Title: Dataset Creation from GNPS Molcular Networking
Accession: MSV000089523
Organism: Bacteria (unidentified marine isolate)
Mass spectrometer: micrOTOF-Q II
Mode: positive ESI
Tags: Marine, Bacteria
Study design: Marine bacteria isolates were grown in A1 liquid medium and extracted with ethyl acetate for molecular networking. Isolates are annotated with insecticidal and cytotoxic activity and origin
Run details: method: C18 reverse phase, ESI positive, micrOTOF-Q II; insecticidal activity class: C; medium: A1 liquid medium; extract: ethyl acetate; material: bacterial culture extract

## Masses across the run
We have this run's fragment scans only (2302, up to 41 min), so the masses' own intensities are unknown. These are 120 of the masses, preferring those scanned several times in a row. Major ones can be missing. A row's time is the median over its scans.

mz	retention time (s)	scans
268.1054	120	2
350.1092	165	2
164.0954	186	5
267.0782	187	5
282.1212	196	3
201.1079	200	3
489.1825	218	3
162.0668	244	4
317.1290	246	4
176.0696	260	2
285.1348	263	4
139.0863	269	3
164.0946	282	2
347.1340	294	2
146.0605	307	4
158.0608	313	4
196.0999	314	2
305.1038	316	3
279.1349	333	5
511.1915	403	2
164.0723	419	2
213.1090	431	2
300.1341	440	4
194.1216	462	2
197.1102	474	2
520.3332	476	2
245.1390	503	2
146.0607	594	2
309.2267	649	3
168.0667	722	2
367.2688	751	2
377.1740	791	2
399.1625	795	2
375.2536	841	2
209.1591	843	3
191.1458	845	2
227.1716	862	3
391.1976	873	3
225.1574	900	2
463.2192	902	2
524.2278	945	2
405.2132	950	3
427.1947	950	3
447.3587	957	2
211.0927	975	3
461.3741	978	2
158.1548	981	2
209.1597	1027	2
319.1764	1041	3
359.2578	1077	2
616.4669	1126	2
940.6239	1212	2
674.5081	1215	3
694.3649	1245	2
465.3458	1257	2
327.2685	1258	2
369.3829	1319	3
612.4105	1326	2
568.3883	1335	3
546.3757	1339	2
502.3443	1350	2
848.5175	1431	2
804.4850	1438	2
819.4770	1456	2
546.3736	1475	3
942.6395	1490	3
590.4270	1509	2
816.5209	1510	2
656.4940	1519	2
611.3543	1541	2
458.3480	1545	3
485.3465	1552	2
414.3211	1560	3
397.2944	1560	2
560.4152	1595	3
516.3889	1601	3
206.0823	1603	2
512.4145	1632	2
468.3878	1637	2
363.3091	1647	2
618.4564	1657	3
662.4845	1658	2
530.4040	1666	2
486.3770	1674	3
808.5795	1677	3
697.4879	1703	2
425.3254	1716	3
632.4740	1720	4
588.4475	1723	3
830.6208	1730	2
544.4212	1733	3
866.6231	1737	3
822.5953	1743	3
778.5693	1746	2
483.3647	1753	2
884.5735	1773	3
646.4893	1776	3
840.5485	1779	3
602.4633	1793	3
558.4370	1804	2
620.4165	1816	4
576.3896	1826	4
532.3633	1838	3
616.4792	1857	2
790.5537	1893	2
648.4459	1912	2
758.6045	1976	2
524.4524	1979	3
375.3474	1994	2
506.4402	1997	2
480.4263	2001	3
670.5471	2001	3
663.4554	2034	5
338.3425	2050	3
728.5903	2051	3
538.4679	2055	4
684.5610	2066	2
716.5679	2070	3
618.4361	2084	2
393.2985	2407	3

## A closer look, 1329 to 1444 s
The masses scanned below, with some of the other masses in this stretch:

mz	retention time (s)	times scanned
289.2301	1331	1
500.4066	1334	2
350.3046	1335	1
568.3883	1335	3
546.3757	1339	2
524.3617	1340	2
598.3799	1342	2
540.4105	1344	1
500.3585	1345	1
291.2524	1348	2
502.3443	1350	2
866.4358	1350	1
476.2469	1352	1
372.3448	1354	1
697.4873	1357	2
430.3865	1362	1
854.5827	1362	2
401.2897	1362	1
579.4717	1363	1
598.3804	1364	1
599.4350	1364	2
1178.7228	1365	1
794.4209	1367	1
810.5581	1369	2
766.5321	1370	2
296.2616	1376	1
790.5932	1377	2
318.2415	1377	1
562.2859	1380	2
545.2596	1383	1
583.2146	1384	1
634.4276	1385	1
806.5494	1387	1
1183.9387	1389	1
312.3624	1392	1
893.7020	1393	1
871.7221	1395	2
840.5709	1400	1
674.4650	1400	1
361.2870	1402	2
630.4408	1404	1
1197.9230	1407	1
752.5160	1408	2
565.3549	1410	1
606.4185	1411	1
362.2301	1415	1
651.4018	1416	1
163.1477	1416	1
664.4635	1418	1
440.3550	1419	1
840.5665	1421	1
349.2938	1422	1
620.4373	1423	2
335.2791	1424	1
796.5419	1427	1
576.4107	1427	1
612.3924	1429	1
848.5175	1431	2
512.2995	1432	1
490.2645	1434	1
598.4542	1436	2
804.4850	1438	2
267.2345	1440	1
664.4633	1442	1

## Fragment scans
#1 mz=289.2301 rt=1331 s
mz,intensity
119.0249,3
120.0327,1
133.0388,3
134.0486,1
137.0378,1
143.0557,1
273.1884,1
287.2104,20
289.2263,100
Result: Tentative formulas, best first: C18H29N2O+ 0.12.

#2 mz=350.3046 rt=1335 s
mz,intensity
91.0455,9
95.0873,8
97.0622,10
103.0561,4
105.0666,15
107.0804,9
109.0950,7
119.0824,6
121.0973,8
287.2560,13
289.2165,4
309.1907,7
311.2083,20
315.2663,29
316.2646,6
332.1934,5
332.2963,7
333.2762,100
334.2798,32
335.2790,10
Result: Composition C22H40NO2+; not identified further. Confidence 0.98.
Peak formulas, by exact mass:
315.2663 C22H35O+ (loss of H2O + NH3)
316.2646 C21H34NO+
332.2963 C22H38NO+ (loss of H2O)
333.2762 C22H37O2+ (loss of NH3)

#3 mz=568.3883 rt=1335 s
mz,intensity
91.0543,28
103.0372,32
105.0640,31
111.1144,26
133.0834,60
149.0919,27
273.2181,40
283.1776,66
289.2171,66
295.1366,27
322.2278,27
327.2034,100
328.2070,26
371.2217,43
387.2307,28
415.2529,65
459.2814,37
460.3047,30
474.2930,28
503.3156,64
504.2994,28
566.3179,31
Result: Fragments with one fitting formula: 111.1144 C8H15+, 105.0640 C3H9N2O2+, 103.0372 C4H7O3+.

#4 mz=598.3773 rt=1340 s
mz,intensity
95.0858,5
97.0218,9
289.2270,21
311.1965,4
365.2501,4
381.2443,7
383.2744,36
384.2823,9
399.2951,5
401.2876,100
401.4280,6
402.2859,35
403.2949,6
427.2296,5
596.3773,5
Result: Composition C28H56NO12+; not identified further. Confidence 0.98.
Peak formulas, by exact mass:
95.0858 C7H11+
311.1965 C21H27O2+
365.2501 C18H37O7+
381.2443 C18H37O8+
401.2876 C22H41O6+
402.2859 C21H40NO6+

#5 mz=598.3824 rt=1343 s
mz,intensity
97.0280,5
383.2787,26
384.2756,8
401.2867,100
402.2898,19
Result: C28H56NO12+; most likely C28H52O12 as [M+NH4]+. No structure assigned. Confidence 0.94.
Peak formulas, by exact mass:
97.0280 C5H5O2+
401.2867 C22H41O6+

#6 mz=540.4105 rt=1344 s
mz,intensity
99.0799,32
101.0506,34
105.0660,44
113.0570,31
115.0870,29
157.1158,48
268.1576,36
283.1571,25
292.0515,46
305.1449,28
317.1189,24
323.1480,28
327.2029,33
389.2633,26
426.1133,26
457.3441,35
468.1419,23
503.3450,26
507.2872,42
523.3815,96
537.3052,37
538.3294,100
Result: Precursor loses NH3 to 523.3815. Fragments with one fitting formula: 115.0870 C5H11N2O+.

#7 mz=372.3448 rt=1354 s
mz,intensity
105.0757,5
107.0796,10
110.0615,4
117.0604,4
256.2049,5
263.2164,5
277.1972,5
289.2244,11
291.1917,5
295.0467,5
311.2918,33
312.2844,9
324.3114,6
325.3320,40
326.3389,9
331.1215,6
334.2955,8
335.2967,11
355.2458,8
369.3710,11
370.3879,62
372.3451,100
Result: Precursor loses CH2O2 to 326.3389. Fragments with one fitting formula: 107.0796 C3H11N2O2+.

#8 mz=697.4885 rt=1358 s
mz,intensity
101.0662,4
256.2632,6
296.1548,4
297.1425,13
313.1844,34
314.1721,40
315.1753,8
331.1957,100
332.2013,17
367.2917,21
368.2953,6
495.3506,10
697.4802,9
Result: Tentative formulas, best first: C40H65N4O6+ 0.24.

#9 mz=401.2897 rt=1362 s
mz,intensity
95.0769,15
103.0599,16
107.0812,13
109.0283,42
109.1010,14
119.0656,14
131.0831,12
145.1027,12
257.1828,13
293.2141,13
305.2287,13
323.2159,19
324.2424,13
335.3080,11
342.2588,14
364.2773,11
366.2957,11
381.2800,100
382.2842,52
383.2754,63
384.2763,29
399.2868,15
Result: Precursor loses H2O to 383.2754, HF to 381.2800.

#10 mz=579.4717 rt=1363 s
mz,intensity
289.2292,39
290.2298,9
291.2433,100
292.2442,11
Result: Tentative formulas, best first: C34H63N2O5+ 0.24.

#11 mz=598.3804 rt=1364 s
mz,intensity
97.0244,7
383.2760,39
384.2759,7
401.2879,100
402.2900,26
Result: [M+NH4]+ of C28H52O12; a weak lead is alpha,alpha'-Trehalose 6-palmitate, CCCCCCCCCCCCCCCC(=O)OCC1OC(OC2OC(CO)C(O)C(O)C2O)C(O)C(O)C1O or something close to it. Confidence 0.51.
Peak formulas, by exact mass:
401.2879 C22H41O6+

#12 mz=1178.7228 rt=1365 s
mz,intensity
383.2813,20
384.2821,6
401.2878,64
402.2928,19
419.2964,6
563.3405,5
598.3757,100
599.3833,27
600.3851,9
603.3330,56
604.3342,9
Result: Appears at about the same time as scan 11, and together they fit one molecule, C28H52O12, as [M+NH4]+ there and [2M+NH4]+ here. The ion is then C56H108NO24+.

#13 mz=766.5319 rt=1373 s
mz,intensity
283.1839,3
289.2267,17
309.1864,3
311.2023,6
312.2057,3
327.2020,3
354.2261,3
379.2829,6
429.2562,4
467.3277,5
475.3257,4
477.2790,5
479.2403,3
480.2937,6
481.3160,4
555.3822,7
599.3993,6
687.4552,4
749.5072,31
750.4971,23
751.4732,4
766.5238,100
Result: Precursor loses NH3 to 749.5072.

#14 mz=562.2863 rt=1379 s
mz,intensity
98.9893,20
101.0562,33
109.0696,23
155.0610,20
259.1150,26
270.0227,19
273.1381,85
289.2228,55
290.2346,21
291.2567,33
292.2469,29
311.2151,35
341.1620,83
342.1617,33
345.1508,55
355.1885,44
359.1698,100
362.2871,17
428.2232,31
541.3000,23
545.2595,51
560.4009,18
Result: Precursor loses NH3 to 545.2595.

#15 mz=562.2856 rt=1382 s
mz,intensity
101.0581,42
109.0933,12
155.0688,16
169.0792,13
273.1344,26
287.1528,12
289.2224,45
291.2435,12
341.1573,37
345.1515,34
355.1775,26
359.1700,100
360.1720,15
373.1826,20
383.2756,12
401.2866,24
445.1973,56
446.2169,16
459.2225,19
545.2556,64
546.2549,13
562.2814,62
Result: Precursor loses NH3 to 545.2556. Tentative formulas, best first: C26H44NO12+ 0.48.

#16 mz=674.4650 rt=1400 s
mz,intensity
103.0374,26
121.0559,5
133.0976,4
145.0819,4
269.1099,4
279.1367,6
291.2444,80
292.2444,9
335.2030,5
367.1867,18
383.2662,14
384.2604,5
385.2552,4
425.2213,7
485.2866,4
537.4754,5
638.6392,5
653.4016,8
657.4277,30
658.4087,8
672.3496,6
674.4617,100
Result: Fragments with one fitting formula: 103.0374 C4H7O3+.

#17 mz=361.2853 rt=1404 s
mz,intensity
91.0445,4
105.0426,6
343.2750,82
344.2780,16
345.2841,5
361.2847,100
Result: Precursor loses H2O to 343.2750. Tentative formulas, best first: C22H37N2O2+ 0.86; C20H42O3P+ 0.11. Top candidate: [M+H]+ of C22H36N2O2. Assuming C22H37N2O2+: assigned ions: 343.2750 C22H35N2O+, 105.0426 C6H5N2+.

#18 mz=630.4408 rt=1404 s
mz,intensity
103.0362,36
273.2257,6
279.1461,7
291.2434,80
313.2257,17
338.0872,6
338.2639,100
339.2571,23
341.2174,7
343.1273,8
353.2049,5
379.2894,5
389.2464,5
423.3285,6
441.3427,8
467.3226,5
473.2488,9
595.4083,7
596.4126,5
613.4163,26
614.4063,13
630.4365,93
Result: Tentative formulas, best first: C36H60N3O6+ 0.09.

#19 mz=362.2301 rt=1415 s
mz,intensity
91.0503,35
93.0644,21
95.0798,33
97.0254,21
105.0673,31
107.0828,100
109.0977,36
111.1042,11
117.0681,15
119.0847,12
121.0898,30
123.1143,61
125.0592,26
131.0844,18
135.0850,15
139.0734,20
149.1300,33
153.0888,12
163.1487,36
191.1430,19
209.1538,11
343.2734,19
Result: Fragments with one fitting formula: 163.1487 C12H19+. Tentative formulas, best first: C19H33NNaO4+ 0.08.

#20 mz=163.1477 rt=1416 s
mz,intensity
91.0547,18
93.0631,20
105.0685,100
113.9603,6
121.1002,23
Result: Composition C12H19+; not identified further. Confidence 0.95.
Peak formulas, by exact mass:
91.0547 C7H7+ (loss of C5H12)
105.0685 C8H9+ (loss of C4H10)
121.1002 C9H13+ (loss of C3H6)

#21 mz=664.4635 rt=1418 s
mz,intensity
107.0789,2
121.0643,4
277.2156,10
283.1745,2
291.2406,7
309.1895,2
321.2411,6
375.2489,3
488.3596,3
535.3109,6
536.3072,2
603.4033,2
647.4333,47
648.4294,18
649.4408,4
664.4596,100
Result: Composition C34H66NO11+; not identified further. Confidence 0.97.
Peak formulas, by exact mass:
121.0643 C8H9O+
277.2156 C18H29O2+
283.1745 C12H27O7+
309.1895 C14H29O7+
321.2411 C20H33O3+
488.3596 C26H50NO7+
535.3109 C26H47O11+
536.3072 C25H46NO11+
603.4033 C32H59O10+ (loss of C2H7NO)
647.4333 C34H63O11+ (loss of NH3)
648.4294 C33H62NO11+ (loss of CH4)
664.4596 C34H66NO11+ (precursor)

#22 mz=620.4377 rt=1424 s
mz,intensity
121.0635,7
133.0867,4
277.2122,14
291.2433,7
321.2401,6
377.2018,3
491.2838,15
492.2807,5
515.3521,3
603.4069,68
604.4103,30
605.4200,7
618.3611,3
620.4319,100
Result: Tentatively Igepal CA, CC(C)(C)CC(C)(C)c1ccc(OCCOCCOCCOCCOCCOCCOCCOCCOCCO)cc1 (C32H58O10, [M+NH4]+). Confidence 0.50.
Structure candidates for C32H58O10 [M+NH4]+, most likely first:
Igepal CA, CC(C)(C)CC(C)(C)c1ccc(OCCOCCOCCOCCOCCOCCOCCOCCOCCO)cc1 50%
something else 50%
Peak formulas, by exact mass:
121.0635 C8H9O+
133.0867 C6H13O3+
277.2122 C18H29O2+
321.2401 C20H33O3+
491.2838 C24H43O10+
492.2807 C23H42NO10+
515.3521 C28H51O8+
603.4069 C32H59O10+ (loss of NH3)
620.4319 C32H62NO10+ (precursor)

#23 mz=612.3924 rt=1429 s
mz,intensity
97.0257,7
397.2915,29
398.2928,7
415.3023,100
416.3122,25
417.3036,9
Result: Composition C29H58NO12+; not identified further. Confidence 0.99.
Peak formulas, by exact mass:
415.3023 C23H43O6+
416.3122 C26H42NO3+

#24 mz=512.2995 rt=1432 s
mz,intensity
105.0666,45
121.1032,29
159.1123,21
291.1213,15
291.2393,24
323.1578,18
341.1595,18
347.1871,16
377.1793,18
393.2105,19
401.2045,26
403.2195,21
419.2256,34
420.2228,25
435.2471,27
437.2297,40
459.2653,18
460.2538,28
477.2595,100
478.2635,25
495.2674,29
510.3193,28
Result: Precursor loses NH3 to 495.2674, H2O + NH3 to 477.2595.

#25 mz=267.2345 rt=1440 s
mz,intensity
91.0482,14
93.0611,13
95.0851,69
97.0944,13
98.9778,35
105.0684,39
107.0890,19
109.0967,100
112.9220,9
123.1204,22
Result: C17H31O2+; most likely C17H30O2 as [M+H]+. No structure assigned. Much of the strong signal is not assigned to this ion.

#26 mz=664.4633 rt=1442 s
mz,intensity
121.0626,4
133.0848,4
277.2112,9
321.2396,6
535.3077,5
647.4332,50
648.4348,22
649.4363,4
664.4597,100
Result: Composition C34H66NO11+; not identified further. Confidence 0.97.
Peak formulas, by exact mass:
121.0626 C8H9O+
133.0848 C6H13O3+
321.2396 C20H33O3+
535.3077 C26H47O11+
647.4332 C34H63O11+ (loss of NH3)
664.4597 C34H66NO11+ (precursor)

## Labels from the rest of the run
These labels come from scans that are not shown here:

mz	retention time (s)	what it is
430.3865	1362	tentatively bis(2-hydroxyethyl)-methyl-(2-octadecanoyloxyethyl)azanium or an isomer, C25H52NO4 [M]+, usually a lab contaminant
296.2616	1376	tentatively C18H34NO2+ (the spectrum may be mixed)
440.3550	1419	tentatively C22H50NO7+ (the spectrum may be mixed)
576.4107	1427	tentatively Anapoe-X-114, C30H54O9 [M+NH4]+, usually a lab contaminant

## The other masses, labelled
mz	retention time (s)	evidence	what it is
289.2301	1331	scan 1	not assigned
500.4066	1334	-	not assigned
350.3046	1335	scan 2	C22H40NO2+
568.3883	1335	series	probably an ethoxylated polymer, in a series 44.026 Da apart in neutral mass
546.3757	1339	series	probably an ethoxylated polymer, in a series 44.026 Da apart in neutral mass
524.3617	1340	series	probably an ethoxylated polymer, in a series 44.026 Da apart in neutral mass
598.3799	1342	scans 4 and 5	probably C28H52O12 [M+NH4]+
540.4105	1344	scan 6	not assigned
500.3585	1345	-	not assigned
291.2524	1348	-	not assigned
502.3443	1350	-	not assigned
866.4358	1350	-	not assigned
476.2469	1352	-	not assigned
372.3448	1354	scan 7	not assigned
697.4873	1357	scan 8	not assigned
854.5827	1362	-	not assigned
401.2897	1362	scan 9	not assigned
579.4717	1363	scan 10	not assigned
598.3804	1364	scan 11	tentatively alpha,alpha'-Trehalose 6-palmitate or an isomer, C28H52O12 [M+NH4]+
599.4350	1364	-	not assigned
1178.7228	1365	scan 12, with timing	probably [2M+NH4]+ of the molecule that gives 598.3804 (tentatively alpha,alpha'-Trehalose 6-palmitate or an isomer)
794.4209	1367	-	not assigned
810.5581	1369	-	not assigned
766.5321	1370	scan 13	not assigned
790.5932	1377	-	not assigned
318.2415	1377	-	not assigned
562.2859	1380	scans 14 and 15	not assigned
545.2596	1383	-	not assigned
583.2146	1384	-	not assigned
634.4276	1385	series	probably an ethoxylated polymer, in a series 44.026 Da apart in neutral mass
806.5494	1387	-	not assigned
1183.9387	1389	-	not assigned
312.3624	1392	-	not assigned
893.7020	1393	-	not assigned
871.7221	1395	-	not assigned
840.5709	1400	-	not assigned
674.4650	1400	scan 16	not assigned
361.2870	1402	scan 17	not assigned
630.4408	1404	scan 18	not assigned
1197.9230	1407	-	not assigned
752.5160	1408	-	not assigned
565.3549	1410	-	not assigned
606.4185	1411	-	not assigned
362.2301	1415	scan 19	not assigned
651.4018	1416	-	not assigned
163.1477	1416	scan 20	C12H19+
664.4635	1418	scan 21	C34H66NO11+
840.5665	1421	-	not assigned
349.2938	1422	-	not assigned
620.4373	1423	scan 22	tentatively Igepal CA, C32H58O10 [M+NH4]+, usually a lab contaminant
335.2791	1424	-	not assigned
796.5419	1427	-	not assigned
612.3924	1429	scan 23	C29H58NO12+
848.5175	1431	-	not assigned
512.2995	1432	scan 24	not assigned
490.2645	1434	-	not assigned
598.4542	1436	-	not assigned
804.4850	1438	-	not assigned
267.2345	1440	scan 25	probably C17H30O2 [M+H]+ (the spectrum may be mixed)
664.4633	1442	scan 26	C34H66NO11+

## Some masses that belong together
- At 1364 s, 2 masses probably come from one molecule, tentatively alpha,alpha'-Trehalose 6-palmitate or an isomer (C28H52O12): 598.3804 [M+NH4]+ and 1178.7228 [2M+NH4]+.